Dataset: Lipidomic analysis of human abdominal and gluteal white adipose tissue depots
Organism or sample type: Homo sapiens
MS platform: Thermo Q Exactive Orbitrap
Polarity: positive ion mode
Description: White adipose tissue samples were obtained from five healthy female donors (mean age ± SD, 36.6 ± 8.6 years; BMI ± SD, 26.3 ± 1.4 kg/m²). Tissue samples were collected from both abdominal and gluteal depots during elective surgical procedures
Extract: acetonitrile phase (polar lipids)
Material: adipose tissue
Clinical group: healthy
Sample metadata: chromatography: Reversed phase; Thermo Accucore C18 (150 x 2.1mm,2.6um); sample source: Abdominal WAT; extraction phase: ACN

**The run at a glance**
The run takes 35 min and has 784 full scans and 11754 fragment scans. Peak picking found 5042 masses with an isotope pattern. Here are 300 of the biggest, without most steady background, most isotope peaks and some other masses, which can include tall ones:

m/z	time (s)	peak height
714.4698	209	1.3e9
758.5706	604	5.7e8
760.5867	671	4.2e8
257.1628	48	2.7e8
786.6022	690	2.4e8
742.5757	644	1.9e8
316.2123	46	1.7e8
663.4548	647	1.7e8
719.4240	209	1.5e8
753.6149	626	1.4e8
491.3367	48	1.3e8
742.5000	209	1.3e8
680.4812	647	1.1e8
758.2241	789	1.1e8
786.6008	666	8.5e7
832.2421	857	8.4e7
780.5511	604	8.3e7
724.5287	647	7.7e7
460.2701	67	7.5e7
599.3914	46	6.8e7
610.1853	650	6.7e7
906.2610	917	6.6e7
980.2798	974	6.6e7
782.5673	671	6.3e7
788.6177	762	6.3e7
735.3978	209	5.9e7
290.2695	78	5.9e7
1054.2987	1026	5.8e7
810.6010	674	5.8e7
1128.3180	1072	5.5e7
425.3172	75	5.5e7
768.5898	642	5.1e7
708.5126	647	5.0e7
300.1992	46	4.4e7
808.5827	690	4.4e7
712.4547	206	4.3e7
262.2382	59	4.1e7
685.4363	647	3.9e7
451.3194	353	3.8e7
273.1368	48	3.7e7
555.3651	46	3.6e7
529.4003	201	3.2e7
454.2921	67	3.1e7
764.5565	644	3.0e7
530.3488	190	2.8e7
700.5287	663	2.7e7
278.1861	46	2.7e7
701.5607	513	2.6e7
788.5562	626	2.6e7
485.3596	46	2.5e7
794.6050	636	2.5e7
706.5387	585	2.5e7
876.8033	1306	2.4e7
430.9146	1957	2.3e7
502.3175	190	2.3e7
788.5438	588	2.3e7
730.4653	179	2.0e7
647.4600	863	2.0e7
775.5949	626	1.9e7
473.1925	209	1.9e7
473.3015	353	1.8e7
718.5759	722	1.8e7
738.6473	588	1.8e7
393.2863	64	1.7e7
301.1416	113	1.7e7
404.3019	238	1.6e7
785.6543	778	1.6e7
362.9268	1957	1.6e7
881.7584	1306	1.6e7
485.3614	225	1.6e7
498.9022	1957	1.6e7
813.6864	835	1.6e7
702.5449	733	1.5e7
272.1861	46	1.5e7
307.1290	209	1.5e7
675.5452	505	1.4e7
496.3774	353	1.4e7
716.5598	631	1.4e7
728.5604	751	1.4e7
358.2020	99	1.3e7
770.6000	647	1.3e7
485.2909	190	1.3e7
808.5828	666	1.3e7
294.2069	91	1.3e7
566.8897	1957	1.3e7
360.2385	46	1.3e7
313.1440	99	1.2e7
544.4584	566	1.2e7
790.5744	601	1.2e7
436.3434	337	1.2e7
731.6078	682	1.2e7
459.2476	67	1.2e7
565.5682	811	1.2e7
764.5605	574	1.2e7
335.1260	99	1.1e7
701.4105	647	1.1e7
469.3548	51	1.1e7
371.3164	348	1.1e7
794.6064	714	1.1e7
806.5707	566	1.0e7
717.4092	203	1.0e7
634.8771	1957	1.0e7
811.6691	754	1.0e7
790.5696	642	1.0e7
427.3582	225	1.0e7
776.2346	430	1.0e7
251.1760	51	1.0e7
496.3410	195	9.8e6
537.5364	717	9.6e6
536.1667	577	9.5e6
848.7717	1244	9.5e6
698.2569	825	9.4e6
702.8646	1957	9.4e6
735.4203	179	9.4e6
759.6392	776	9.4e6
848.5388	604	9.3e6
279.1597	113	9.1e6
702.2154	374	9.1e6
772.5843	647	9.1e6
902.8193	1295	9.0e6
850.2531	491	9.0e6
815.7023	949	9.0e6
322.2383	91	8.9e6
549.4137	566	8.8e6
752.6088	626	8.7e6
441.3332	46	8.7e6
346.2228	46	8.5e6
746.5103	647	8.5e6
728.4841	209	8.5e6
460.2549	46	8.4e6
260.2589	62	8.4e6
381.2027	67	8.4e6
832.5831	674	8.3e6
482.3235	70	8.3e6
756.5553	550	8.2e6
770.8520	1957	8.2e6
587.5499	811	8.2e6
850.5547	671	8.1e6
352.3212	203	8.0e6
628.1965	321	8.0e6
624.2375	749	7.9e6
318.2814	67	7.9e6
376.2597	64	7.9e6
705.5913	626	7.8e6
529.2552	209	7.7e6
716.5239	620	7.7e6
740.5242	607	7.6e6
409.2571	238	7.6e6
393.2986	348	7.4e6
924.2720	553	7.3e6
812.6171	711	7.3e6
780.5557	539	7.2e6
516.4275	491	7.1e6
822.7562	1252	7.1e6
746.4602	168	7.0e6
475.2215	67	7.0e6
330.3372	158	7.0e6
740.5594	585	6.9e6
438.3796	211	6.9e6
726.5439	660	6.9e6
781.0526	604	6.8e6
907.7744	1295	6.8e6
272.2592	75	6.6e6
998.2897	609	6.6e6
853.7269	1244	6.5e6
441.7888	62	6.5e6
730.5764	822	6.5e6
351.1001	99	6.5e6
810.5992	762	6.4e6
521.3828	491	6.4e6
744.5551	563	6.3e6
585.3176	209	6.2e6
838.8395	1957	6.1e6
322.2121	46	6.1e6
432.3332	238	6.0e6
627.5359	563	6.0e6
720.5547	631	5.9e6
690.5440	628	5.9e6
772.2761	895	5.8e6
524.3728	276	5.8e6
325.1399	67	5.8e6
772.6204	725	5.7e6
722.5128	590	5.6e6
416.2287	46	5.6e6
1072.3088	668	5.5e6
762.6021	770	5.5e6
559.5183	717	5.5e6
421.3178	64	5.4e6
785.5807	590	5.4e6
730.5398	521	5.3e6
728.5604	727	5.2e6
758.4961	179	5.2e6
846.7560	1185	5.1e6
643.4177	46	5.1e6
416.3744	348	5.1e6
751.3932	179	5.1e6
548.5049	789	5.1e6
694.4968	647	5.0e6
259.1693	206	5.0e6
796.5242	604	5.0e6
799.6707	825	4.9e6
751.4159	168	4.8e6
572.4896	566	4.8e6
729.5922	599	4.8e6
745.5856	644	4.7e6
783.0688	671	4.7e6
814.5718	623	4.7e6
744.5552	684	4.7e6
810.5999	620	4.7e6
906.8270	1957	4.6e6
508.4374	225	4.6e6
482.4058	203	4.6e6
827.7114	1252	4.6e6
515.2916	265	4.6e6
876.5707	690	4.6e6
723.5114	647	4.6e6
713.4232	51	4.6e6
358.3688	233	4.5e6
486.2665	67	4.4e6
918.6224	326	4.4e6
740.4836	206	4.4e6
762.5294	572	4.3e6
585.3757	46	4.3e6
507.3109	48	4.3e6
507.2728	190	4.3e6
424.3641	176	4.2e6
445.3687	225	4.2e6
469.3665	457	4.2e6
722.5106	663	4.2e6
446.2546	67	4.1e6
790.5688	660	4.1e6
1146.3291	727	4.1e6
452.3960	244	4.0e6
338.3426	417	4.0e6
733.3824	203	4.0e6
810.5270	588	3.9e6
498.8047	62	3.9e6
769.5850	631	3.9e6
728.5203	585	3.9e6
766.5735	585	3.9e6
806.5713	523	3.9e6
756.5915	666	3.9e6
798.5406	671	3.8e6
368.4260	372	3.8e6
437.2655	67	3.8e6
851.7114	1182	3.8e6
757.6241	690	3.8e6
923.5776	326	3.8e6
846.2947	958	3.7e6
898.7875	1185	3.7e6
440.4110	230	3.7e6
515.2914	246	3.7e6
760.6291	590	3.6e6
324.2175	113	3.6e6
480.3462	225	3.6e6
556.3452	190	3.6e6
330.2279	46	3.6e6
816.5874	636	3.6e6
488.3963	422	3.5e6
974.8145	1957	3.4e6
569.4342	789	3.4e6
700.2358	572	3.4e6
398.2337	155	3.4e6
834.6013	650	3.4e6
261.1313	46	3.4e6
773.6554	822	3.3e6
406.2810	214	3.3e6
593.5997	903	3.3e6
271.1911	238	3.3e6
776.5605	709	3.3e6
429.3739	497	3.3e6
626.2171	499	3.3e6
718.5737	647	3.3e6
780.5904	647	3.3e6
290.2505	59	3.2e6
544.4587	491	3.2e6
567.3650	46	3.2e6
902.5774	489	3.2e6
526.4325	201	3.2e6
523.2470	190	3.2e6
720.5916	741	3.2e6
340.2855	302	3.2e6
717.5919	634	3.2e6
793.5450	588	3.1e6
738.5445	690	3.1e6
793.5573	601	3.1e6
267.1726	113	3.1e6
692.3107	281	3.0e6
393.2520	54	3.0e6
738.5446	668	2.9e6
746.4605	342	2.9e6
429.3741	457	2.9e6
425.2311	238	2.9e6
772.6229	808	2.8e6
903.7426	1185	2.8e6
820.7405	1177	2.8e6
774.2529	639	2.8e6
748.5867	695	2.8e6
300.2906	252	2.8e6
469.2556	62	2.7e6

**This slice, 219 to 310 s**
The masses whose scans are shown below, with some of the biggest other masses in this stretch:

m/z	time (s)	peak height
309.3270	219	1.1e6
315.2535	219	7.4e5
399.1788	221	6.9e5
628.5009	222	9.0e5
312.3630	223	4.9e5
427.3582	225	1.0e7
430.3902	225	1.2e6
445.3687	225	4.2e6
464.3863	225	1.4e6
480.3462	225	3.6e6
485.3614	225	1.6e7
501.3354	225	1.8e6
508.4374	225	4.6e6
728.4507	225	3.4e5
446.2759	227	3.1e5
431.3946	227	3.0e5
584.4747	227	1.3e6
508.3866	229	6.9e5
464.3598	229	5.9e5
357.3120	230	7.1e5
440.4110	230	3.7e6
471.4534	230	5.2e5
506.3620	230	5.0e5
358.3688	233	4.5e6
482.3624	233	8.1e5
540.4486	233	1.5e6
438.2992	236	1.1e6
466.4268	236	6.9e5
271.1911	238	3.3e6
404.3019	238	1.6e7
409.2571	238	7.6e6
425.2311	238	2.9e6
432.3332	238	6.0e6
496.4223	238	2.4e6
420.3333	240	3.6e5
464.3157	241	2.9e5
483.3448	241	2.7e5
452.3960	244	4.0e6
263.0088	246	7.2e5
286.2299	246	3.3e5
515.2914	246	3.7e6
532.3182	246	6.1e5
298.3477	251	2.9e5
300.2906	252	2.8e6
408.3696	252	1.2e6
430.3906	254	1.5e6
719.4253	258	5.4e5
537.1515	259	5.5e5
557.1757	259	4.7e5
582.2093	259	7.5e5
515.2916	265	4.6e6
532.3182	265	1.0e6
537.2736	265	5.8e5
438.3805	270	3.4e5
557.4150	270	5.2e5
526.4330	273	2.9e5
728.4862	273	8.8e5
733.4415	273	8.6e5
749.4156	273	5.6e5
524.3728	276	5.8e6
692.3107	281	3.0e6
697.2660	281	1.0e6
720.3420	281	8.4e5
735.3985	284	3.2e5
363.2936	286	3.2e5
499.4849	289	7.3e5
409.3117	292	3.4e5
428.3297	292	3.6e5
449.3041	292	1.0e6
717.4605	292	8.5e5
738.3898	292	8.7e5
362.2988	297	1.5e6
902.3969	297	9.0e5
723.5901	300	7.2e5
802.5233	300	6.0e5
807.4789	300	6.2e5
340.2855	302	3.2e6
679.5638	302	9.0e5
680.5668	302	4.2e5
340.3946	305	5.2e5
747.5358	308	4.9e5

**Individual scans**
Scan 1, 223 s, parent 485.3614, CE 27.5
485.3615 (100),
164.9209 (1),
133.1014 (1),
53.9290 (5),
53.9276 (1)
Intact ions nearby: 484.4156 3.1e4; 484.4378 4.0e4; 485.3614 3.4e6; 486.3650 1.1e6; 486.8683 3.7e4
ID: Composition C29H50NaO4+; not identified further. Another ion of the same compound would help confirm this.

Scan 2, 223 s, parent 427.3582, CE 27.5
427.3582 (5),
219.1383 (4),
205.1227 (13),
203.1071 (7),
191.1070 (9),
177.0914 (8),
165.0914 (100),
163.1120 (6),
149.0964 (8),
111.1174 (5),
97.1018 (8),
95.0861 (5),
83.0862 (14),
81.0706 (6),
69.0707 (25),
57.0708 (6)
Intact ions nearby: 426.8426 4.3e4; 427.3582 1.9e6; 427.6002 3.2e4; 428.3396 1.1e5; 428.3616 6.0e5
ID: C29H47O2+; most likely C29H46O2 as [M+H]+. No structure assigned. (p = 0.84). Class: Prenol lipids.
Structure candidates for C29H46O2 [M+H]+, most likely first: CC(C)=CCCC(C)=CCCC(C)CCCC1(C)CCc2c(C)c(O)c(C)c(C)c2O1 (49%); other (51%)
Fragment ions: 427.3582 C29H47O2+ (precursor); 219.1383 C14H19O2+; 205.1227 C13H17O2+; 203.1071 C13H15O2+; 191.1070 C12H15O2+; 177.0914 C11H13O2+; 165.0914 C10H13O2+; 163.1120 C11H15O+; 149.0964 C10H13O+; 111.1174 C8H15+; 97.1018 C7H13+; 95.0861 C7H11+; 83.0862 C6H11+; 81.0706 C6H9+; 69.0707 C5H9+; 57.0708 C4H9+

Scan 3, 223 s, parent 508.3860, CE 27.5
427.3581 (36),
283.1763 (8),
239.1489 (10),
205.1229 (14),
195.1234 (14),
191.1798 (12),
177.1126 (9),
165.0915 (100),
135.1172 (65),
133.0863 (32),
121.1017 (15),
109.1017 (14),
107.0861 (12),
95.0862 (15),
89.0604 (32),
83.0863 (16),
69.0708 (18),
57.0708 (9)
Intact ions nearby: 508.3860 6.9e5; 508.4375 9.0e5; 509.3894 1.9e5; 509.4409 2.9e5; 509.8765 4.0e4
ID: C26H54NO8+; most likely C26H50O8 as [M+NH4]+. No structure assigned. A better scan would help confirm this. (p = 0.72) The spectrum may be mixed.
Fragment ions: 283.1763 C12H27O7+; 239.1489 C10H23O6+; 205.1229 C13H17O2+; 195.1234 C8H19O5+; 191.1798 C14H23+; 177.1126 C8H17O4+; 165.0915 C10H13O2+; 135.1172 C10H15+; 133.0863 C6H13O3+; 121.1017 C9H13+; 109.1017 C8H13+; 107.0861 C8H11+; 95.0862 C7H11+; 89.0604 C4H9O2+; 83.0863 C6H11+; 69.0708 C5H9+; 57.0708 C4H9+

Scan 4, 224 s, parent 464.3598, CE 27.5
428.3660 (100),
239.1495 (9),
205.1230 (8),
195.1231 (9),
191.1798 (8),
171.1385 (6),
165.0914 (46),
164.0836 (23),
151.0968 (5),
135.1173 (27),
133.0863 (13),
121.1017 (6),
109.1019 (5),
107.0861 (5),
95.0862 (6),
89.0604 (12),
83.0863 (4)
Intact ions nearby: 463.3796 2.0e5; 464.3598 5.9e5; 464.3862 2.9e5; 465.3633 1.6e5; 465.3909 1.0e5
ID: Best ion formula, uncertain: C24H50NO7+. This spectrum alone may not be enough to confirm it. (p = 0.81).
Structure candidates for C24H46O7 [M+NH4]+, most likely first: Tetraethylene glycol di(2-ethylhexanoate), CCCCC(CC)C(=O)OCCOCCOCCOCCOC(=O)C(CC)CCCC (48%); 2-[2-[2-(2-octanoyloxyethoxy)ethoxy]ethoxy]ethyl octanoate, CCCCCCCC(=O)OCCOCCOCCOCCOC(=O)CCCCCCC (3%); other (49%)
Fragment ions: 239.1495 C10H23O6+; 205.1230 C13H17O2+; 195.1231 C8H19O5+; 191.1798 C14H23+; 171.1385 C10H19O2+; 165.0914 C10H13O2+; 164.0836 C10H12O2+•; 151.0968 C6H15O4+; 135.1173 C10H15+; 121.1017 C9H13+; 109.1019 C8H13+; 107.0861 C8H11+; 95.0862 C7H11+; 83.0863 C6H11+

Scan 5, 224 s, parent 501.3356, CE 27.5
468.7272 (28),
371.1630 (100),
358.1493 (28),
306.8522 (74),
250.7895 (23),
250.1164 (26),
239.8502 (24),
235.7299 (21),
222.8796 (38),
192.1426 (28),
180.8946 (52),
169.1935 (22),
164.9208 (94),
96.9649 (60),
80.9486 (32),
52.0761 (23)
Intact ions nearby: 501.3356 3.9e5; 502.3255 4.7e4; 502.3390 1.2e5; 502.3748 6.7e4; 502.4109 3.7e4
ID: Composition C29H50KO4+; not identified further. Another ion of the same compound would help confirm this. Some main peaks are unassigned, so the spectrum may be mixed.

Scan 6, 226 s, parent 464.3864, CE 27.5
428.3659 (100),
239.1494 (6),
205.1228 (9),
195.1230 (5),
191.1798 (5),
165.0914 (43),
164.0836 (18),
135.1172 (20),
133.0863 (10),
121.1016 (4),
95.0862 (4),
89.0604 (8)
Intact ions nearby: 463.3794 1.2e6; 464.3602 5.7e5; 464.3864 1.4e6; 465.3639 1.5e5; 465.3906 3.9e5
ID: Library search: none. Ranked ion formulas (unconfirmed): C27H50N3O3+, score 0.31. Losses from the precursor: 2 H2O to 428.3659. Fragments with one fitting formula: 135.1172 C10H15+, 133.0863 C6H13O3+, 89.0604 C4H9O2+.

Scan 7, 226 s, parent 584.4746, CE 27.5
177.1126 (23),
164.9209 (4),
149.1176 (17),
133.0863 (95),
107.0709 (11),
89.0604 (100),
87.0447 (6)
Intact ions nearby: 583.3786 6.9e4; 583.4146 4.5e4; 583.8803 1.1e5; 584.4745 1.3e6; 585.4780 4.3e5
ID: [M+NH4]+ of C30H62O9; a weak lead is CCCCCCCCCCCCCCOCCOCCOCCOCCOCCOCCOCCOCCO or something close to it. (p = 0.57). Class: Organooxygen compounds.
Fragment ions: 177.1126 C8H17O4+; 149.1176 C7H17O3+; 133.0863 C6H13O3+; 107.0709 C4H11O3+; 89.0604 C4H9O2+; 87.0447 C4H7O2+

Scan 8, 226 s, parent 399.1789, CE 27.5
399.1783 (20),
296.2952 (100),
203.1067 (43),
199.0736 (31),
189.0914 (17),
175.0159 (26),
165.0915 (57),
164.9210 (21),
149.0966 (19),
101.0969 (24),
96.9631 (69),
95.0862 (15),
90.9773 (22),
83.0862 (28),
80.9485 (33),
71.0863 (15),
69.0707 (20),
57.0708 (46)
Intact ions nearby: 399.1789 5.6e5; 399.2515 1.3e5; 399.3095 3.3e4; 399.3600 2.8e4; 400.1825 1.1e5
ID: Composition C18H32KO7+; not identified further. (p = 0.97). Class: Carboxylic acids and derivatives. Another ion of the same compound would help confirm this.
Fragment ions: 399.1783 C18H32KO7+ (precursor); 203.1067 C13H15O2+; 199.0736 C8H16KO3+; 189.0914 C12H13O2+; 175.0159 C8H8KO2+; 165.0915 C10H13O2+; 149.0966 C10H13O+; 101.0969 C6H13O+; 95.0862 C7H11+; 83.0862 C6H11+; 71.0863 C5H11+; 69.0707 C5H9+; 57.0708 C4H9+

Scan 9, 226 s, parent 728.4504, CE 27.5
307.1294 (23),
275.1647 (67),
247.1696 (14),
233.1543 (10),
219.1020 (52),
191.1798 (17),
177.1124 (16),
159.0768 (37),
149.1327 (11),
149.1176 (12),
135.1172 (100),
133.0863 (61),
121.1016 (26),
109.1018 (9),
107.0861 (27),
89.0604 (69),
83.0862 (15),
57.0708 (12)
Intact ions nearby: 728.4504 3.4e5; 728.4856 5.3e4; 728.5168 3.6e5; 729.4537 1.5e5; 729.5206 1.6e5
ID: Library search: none. Ranked ion formulas (unconfirmed): C40H62N3O9+, score 0.14. Fragments with one fitting formula: 159.0768 C6H11N2O3+, 149.1327 C11H17+, 149.1176 C7H17O3+, 135.1172 C10H15+, 133.0863 C6H13O3+, 121.1016 C9H13+, 109.1018 C8H13+, 107.0861 C8H11+, 89.0604 C4H9O2+, 83.0862 C6H11+. Commonly read as 133.0863 (polyethylene glycol unit), 89.0604 (polyethylene glycol unit), though other structures fit. The spectrum may be mixed.

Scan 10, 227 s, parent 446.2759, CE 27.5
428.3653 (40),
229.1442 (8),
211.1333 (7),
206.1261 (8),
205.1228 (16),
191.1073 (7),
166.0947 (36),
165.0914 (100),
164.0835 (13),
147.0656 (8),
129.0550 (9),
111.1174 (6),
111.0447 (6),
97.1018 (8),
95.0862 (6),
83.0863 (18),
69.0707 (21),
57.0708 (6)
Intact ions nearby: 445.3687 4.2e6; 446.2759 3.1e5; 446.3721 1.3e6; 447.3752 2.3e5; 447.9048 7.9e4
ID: Best ion formula, uncertain: C22H40NO8+. (p = 0.52) The spectrum may be mixed.
Structure candidates for C22H36O8 [M+NH4]+, most likely first: O=C1CCCCCCC(=O)OCCCCOC(=O)CCCCC(=O)OCCCCO1 (in silico) (6%); CC1(C)COC(=O)CCCCC(=O)OCC(C)(C)COC(=O)CCCCC(=O)OC1 (6%); O=C1CCCCC(=O)OCCCCOC(=O)CCCCC(=O)OCCCCCCO1 (in silico) (3%); other (85%)
Fragment ions: 229.1442 C12H21O4+; 211.1333 C12H19O3+; 205.1228 C13H17O2+; 191.1073 C12H15O2+; 165.0914 C10H13O2+; 164.0835 C10H12O2+•; 147.0656 C6H11O4+; 129.0550 C6H9O3+; 111.1174 C8H15+; 111.0447 C6H7O2+; 97.1018 C7H13+; 95.0862 C7H11+; 83.0863 C6H11+; 69.0707 C5H9+; 57.0708 C4H9+

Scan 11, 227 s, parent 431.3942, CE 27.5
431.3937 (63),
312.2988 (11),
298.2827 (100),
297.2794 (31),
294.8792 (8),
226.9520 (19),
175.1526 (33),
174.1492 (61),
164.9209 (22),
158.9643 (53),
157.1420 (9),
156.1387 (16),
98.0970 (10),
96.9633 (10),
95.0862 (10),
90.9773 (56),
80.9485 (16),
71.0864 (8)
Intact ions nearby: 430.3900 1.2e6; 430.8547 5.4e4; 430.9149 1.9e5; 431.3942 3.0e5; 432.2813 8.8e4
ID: Composition C25H52NO4+; not identified further. What was isolated is the M+1 isotope of that ion.

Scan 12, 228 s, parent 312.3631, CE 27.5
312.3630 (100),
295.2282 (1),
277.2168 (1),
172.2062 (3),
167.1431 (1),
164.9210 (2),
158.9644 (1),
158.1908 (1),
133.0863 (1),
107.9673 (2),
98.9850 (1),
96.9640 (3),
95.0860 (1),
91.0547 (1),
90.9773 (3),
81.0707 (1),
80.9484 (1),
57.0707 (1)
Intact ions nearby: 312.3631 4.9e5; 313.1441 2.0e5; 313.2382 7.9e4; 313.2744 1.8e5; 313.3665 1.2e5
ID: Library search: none. Formula: undetermined. Fragments with one fitting formula: 172.2062 C11H26N+, 158.1908 C10H24N+, 95.0860 C7H11+, 91.0547 C7H7+. Commonly read as 91.0547 (benzyl or tropylium), though other structures fit.

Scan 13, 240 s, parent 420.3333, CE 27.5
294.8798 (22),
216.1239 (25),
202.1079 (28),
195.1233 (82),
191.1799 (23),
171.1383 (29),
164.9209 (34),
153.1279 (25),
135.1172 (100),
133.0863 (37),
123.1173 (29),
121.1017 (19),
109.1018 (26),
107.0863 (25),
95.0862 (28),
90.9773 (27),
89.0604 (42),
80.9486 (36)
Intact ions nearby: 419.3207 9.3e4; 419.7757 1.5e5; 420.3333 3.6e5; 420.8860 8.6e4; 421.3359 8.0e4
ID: Best ion formula, uncertain: C22H46NO6+. (p = 0.62).
Fragment ions: 216.1239 C10H18NO4+; 202.1079 C9H16NO4+; 195.1233 C8H19O5+; 191.1799 C14H23+; 171.1383 C10H19O2+; 153.1279 C10H17O+; 135.1172 C10H15+; 123.1173 C9H15+; 121.1017 C9H13+; 109.1018 C8H13+; 107.0863 C8H11+; 95.0862 C7H11+

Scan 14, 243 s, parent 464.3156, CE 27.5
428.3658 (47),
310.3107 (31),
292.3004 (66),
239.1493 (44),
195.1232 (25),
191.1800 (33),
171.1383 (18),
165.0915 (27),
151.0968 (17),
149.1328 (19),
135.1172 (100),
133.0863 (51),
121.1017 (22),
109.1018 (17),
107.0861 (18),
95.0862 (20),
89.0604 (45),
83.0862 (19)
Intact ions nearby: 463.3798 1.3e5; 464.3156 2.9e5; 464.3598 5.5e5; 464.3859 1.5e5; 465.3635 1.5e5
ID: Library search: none. Ranked ion formulas (unconfirmed): C23H47NO6P+, score 0.66. Top candidate: [M+H]+ of C23H46NO6P. Under C23H47NO6P+: fragments: 310.3107 C20H40NO+, 292.3004 C20H38N+, 191.1800 C14H23+, 171.1383 C10H19O2+, 165.0915 C10H13O2+, 149.1328 C11H17+, 135.1172 C10H15+, 121.1017 C9H13+, 109.1018 C8H13+, 107.0861 C8H11+, 95.0862 C7H11+, 83.0862 C6H11+. The spectrum may be mixed.

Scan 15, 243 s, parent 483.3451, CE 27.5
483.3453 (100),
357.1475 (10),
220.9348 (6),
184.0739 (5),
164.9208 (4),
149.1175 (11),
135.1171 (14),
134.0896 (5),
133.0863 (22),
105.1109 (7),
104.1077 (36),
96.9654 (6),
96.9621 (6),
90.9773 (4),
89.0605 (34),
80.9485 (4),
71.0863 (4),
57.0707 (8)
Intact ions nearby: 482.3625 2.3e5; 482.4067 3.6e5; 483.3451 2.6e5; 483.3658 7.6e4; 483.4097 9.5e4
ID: Best ion formula, uncertain: C29H48NaO4+. This spectrum alone may not be enough to confirm it. (p = 0.76).
Fragment ions: 483.3453 C29H48NaO4+ (precursor); 149.1175 C7H17O3+; 135.1171 C10H15+; 71.0863 C5H11+; 57.0707 C4H9+

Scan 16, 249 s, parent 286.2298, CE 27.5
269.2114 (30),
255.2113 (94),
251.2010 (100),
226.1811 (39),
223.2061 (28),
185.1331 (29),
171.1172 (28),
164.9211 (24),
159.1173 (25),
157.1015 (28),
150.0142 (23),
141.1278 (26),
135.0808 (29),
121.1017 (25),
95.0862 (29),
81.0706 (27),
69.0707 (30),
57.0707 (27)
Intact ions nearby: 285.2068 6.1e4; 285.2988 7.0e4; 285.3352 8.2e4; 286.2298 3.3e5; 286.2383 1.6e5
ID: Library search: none. Formula: undetermined. Fragments with one fitting formula: 171.1172 C13H15+, 159.1173 C12H15+, 157.1015 C12H13+, 121.1017 C9H13+, 95.0862 C7H11+, 81.0706 C6H9+.

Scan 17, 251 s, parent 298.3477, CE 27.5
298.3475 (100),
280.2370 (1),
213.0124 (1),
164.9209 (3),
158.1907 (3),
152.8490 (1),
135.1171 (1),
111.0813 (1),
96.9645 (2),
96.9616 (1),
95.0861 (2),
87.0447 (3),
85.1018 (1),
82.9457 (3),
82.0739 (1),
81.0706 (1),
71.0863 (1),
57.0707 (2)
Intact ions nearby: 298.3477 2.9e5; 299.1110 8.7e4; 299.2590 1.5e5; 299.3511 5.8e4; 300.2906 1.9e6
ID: Best ion formula, uncertain: C20H44N+.

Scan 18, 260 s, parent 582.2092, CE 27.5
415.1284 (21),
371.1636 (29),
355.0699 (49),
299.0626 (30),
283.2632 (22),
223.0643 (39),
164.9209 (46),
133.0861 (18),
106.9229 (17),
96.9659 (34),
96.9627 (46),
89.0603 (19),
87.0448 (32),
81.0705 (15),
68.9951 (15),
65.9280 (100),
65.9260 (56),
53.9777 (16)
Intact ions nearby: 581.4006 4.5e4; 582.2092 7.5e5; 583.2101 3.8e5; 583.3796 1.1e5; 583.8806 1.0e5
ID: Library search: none. Formula: undetermined. Fragments with one fitting formula: 133.0861 C6H13O3+, 89.0603 C4H9O2+, 87.0448 C4H7O2+, 81.0705 C6H9+. Commonly read as 133.0861 (polyethylene glycol unit), 89.0603 (polyethylene glycol unit), though other structures fit.

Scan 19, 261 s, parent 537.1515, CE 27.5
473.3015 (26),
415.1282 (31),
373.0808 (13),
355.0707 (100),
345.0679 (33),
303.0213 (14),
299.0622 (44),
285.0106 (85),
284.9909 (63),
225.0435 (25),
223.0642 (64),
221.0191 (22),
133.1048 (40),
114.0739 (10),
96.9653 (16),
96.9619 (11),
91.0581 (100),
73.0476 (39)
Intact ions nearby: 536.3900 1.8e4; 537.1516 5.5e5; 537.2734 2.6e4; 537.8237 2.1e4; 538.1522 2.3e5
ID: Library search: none. Formula: undetermined.

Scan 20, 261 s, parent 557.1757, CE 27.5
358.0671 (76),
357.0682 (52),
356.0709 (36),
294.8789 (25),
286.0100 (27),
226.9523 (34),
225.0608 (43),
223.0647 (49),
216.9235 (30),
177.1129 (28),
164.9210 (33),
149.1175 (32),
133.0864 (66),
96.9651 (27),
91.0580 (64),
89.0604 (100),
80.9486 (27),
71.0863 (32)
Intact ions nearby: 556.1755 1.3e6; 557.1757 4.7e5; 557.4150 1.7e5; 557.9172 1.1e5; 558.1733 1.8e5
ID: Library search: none. Formula: undetermined. Fragments with one fitting formula: 149.1175 C7H17O3+, 133.0864 C6H13O3+, 89.0604 C4H9O2+. Commonly read as 133.0864 (polyethylene glycol unit), 89.0604 (polyethylene glycol unit), though other structures fit.

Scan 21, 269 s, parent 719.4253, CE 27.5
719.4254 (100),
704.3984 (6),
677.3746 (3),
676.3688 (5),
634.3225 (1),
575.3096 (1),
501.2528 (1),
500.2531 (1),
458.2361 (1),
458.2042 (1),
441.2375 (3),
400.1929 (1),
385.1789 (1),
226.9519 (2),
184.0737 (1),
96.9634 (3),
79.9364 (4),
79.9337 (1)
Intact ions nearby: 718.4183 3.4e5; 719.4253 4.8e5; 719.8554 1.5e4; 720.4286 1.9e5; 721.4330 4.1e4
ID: Best ion formula, uncertain: C40H60N2NaO8+. Another ion of the same compound would help confirm this.

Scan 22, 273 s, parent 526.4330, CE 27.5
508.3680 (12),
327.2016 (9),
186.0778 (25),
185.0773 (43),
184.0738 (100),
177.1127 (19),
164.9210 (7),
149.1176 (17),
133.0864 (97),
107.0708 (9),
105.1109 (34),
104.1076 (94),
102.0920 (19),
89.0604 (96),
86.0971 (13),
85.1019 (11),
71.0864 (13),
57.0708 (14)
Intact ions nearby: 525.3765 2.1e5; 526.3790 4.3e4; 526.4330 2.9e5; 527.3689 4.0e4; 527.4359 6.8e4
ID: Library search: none. Formula: undetermined. Fragments with one fitting formula: 149.1176 C7H17O3+, 133.0864 C6H13O3+, 107.0708 C4H11O3+, 104.1076 C5H14NO+, 102.0920 C5H12NO+, 89.0604 C4H9O2+, 86.0971 C5H12N+, 85.1019 C6H13+. Commonly read as 133.0864 (polyethylene glycol unit), 104.1076 (choline), 89.0604 (polyethylene glycol unit), though other structures fit.

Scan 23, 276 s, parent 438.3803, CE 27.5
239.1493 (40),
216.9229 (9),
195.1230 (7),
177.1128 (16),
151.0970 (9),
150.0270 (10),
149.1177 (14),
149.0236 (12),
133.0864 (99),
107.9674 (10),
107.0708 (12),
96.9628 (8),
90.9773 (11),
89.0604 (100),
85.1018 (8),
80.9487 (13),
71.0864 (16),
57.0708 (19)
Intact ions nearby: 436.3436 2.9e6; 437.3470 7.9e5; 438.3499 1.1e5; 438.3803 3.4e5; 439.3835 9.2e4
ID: C23H52NO6+; most likely C23H48O6 as [M+NH4]+. No structure assigned. (p = 0.85). Class: Organooxygen compounds.
Structure candidates for C23H48O6 [M+NH4]+, most likely first: 2-[2-[2-[2-(2-tridecoxyethoxy)ethoxy]ethoxy]ethoxy]ethanol, CCCCCCCCCCCCCOCCOCCOCCOCCOCCO (13%); CCCCCCCCCCCC(C)OCCOCCOCCOCCOCCO (in silico) (8%); CCCCCCCC(CCCCC)OCCOCCOCCOCCOCCO (3%); other (76%)
Fragment ions: 239.1493 C10H23O6+; 195.1230 C8H19O5+; 151.0970 C6H15O4+; 149.1177 C7H17O3+; 107.0708 C4H11O3+; 85.1018 C6H13+; 71.0864 C5H11+; 57.0708 C4H9+

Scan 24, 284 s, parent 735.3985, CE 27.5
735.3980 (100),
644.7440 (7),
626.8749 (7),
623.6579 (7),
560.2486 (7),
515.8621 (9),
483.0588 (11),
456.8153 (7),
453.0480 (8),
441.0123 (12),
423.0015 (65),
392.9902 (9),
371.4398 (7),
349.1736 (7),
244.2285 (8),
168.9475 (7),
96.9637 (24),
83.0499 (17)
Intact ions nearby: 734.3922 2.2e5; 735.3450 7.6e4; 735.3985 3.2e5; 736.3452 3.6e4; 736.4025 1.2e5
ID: Best ion formula, uncertain: C40H60KN2O8+. Another ion of the same compound would help confirm this.

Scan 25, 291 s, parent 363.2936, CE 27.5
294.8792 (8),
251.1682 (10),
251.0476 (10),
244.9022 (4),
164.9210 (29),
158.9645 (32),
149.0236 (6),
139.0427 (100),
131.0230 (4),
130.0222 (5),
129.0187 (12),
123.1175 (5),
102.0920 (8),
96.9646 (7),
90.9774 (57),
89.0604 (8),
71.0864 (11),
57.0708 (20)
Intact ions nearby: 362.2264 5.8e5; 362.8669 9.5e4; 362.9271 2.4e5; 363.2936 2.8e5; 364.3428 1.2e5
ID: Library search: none. Formula: undetermined. Fragments with one fitting formula: 129.0187 C5H5O4+, 102.0920 C5H12NO+, 89.0604 C4H9O2+. The spectrum may be mixed.

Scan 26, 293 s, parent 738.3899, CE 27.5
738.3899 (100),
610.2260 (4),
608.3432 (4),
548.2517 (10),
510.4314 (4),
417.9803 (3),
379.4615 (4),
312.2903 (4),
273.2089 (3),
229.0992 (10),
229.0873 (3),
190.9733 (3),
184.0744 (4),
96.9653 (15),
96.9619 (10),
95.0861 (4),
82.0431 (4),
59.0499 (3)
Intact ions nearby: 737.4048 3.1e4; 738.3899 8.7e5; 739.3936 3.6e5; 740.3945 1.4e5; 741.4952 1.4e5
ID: Best ion formula, uncertain: C42H57KN3O6+. Another ion of the same compound would help confirm this.

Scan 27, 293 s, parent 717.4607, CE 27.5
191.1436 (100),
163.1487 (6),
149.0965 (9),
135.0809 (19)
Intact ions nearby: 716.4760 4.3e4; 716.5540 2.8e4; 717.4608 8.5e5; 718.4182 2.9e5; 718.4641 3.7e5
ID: Likely Antioxidant TH-1790, Cc1cc(C(C)(C)C)c(O)c(C)c1Cn1c(=O)n(Cc2c(C)cc(C(C)(C)C)c(O)c2C)c(=O)n(Cc2c(C)cc(C(C)(C)C)c(O)c2C)c1=O (C42H57N3O6, [M+NH4]+). (p = 0.82).
Structure candidates for C42H57N3O6 [M+NH4]+, most likely first: Antioxidant TH-1790, Cc1cc(C(C)(C)C)c(O)c(C)c1Cn1c(=O)n(Cc2c(C)cc(C(C)(C)C)c(O)c2C)c(=O)n(Cc2c(C)cc(C(C)(C)C)c(O)c2C)c1=O (82%); other (18%)
Fragment ions: 191.1436 C13H19O+ from *Cc1c(C)cc(C(C)(C)C)c(O)c1C; 163.1487 C12H19+; 149.0965 C10H13O+; 135.0809 C9H11O+

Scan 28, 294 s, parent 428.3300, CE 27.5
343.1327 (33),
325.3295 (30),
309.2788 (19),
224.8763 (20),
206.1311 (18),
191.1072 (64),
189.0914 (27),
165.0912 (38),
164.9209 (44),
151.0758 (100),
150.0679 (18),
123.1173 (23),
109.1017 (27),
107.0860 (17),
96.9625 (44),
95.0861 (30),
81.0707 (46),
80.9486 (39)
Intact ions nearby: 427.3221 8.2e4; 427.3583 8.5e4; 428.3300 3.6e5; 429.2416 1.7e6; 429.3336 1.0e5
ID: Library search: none. Formula: undetermined. Fragments with one fitting formula: 151.0758 C9H11O2+, 123.1173 C9H15+, 109.1017 C8H13+, 107.0860 C8H11+, 95.0861 C7H11+.

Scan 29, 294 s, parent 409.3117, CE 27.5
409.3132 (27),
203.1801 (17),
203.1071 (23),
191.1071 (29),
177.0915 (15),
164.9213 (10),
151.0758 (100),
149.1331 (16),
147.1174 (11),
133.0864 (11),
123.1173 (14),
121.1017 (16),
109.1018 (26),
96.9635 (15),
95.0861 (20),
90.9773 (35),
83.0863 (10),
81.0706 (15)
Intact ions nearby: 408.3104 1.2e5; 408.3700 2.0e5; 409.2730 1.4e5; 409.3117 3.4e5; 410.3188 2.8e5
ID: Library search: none. Formula: undetermined. Fragments with one fitting formula: 151.0758 C9H11O2+, 149.1331 C11H17+, 147.1174 C11H15+, 133.0864 C6H13O3+, 123.1173 C9H15+, 121.1017 C9H13+, 109.1018 C8H13+, 95.0861 C7H11+, 81.0706 C6H9+.

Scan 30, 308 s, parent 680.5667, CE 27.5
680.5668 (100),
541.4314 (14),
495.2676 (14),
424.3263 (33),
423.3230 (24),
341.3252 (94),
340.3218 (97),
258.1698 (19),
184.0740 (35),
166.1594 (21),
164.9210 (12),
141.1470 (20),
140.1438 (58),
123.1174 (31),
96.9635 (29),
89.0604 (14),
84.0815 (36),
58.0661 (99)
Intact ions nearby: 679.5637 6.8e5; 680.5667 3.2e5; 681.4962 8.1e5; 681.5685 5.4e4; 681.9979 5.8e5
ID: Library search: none. Formula: undetermined. Fragments with one fitting formula: 166.1594 C11H20N+, 140.1438 C9H18N+, 123.1174 C9H15+, 89.0604 C4H9O2+, 84.0815 C5H10N+. Commonly read as 84.0815 (lysine or pipecolate immonium), though other structures fit.

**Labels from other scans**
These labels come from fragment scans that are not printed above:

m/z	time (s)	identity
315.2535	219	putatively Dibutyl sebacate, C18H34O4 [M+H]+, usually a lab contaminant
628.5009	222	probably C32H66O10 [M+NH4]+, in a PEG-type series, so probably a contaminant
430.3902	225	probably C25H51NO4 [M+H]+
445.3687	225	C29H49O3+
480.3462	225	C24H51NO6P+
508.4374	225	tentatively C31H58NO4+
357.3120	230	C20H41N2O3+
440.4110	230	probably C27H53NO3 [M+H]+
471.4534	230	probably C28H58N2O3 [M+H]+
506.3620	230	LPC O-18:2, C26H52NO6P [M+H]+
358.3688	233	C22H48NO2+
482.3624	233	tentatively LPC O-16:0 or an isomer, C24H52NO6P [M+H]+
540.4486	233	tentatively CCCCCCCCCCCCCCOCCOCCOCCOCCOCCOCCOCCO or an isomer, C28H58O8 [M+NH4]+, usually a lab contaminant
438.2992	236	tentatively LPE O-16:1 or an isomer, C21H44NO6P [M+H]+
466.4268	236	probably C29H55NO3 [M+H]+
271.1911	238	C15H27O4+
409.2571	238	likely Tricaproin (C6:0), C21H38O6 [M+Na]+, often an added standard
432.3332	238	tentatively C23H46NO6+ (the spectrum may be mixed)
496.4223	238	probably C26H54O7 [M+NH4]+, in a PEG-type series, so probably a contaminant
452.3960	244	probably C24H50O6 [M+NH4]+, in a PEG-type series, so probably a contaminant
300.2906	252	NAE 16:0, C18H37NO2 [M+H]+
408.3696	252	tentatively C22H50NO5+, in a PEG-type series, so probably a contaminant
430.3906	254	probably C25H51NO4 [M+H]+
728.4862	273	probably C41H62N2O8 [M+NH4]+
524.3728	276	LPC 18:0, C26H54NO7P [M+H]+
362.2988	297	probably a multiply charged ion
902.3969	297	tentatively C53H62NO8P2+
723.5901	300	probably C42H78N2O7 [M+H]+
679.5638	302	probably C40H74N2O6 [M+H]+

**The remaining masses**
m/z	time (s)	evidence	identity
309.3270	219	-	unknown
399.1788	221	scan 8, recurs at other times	probably C18H32KO7+ (perhaps background, or a peak's tail)
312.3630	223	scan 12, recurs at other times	unknown (perhaps background, or a peak's tail)
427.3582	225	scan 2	probably C29H46O2 [M+H]+
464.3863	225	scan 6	unknown
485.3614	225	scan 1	probably C29H50NaO4+
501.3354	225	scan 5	probably C29H50KO4+ (the spectrum may be mixed)
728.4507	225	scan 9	unknown
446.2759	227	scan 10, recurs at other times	tentatively C22H40NO8+ (the spectrum may be mixed) (perhaps background, or a peak's tail)
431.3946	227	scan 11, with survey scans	probably an isotope peak of 430.3902
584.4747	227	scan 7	tentatively CCCCCCCCCCCCCCOCCOCCOCCOCCOCCOCCOCCOCCO or an isomer, C30H62O9 [M+NH4]+, usually a lab contaminant
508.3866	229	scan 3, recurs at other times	probably C26H50O8 [M+NH4]+ (the spectrum may be mixed) (perhaps background, or a peak's tail)
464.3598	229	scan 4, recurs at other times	tentatively C24H50NO7+ (perhaps background, or a peak's tail)
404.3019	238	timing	probably [M+NH4]+ of the molecule that gives 409.2571 (likely Tricaproin (C6:0)), often an added standard
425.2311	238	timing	probably [M+K]+ of the molecule that gives 409.2571 (likely Tricaproin (C6:0)), often an added standard
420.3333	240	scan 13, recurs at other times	tentatively C22H46NO6+ (perhaps background, or a peak's tail)
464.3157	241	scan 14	unknown
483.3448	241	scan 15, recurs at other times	tentatively C29H48NaO4+ (perhaps background, or a peak's tail)
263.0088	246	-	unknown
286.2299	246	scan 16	unknown
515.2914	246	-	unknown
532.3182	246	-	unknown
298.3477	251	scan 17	tentatively C20H44N+
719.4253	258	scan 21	tentatively C40H60N2NaO8+
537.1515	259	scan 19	unknown
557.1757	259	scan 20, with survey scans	probably an isotope peak of 554.1779
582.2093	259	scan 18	unknown
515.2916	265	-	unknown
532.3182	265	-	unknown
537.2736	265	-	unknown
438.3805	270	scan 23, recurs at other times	probably C23H48O6 [M+NH4]+ (perhaps background, or a peak's tail)
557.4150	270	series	probably an ethoxylated polymer, one of a series with steps of C2H4O
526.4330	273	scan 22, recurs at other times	unknown (perhaps background, or a peak's tail)
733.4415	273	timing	probably [M+Na]+ of the molecule that gives 728.4862 (C41H62N2O8)
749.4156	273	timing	probably [M+K]+ of the molecule that gives 728.4862 (C41H62N2O8)
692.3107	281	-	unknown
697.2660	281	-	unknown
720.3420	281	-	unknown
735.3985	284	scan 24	tentatively C40H60KN2O8+
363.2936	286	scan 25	unknown
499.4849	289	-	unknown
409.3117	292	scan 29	unknown
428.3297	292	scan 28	unknown
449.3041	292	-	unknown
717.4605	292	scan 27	likely Antioxidant TH-1790, C42H57N3O6 [M+NH4]+, usually a lab contaminant
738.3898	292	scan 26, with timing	probably [M+K]+ of the molecule that gives 717.4605 (likely Antioxidant TH-1790), usually a lab contaminant
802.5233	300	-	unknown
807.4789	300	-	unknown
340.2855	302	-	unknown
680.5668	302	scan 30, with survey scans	probably an isotope peak of 679.5638
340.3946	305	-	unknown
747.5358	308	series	probably an ethoxylated polymer, one of a series with steps of C2H4O

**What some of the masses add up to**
- At 238 s, 3 masses probably come from one molecule, likely Tricaproin (C6:0) (C21H38O6), often an added standard: 409.2571 [M+Na]+, 404.3019 [M+NH4]+ and 425.2311 [M+K]+.
- At 273 s, 3 masses probably come from one molecule, C41H62N2O8: 728.4862 [M+NH4]+, 733.4415 [M+Na]+ and 749.4156 [M+K]+.
- At 292 s, 2 masses probably come from one molecule, likely Antioxidant TH-1790 (C42H57N3O6), usually a lab contaminant: 717.4605 [M+NH4]+ and 738.3898 [M+K]+.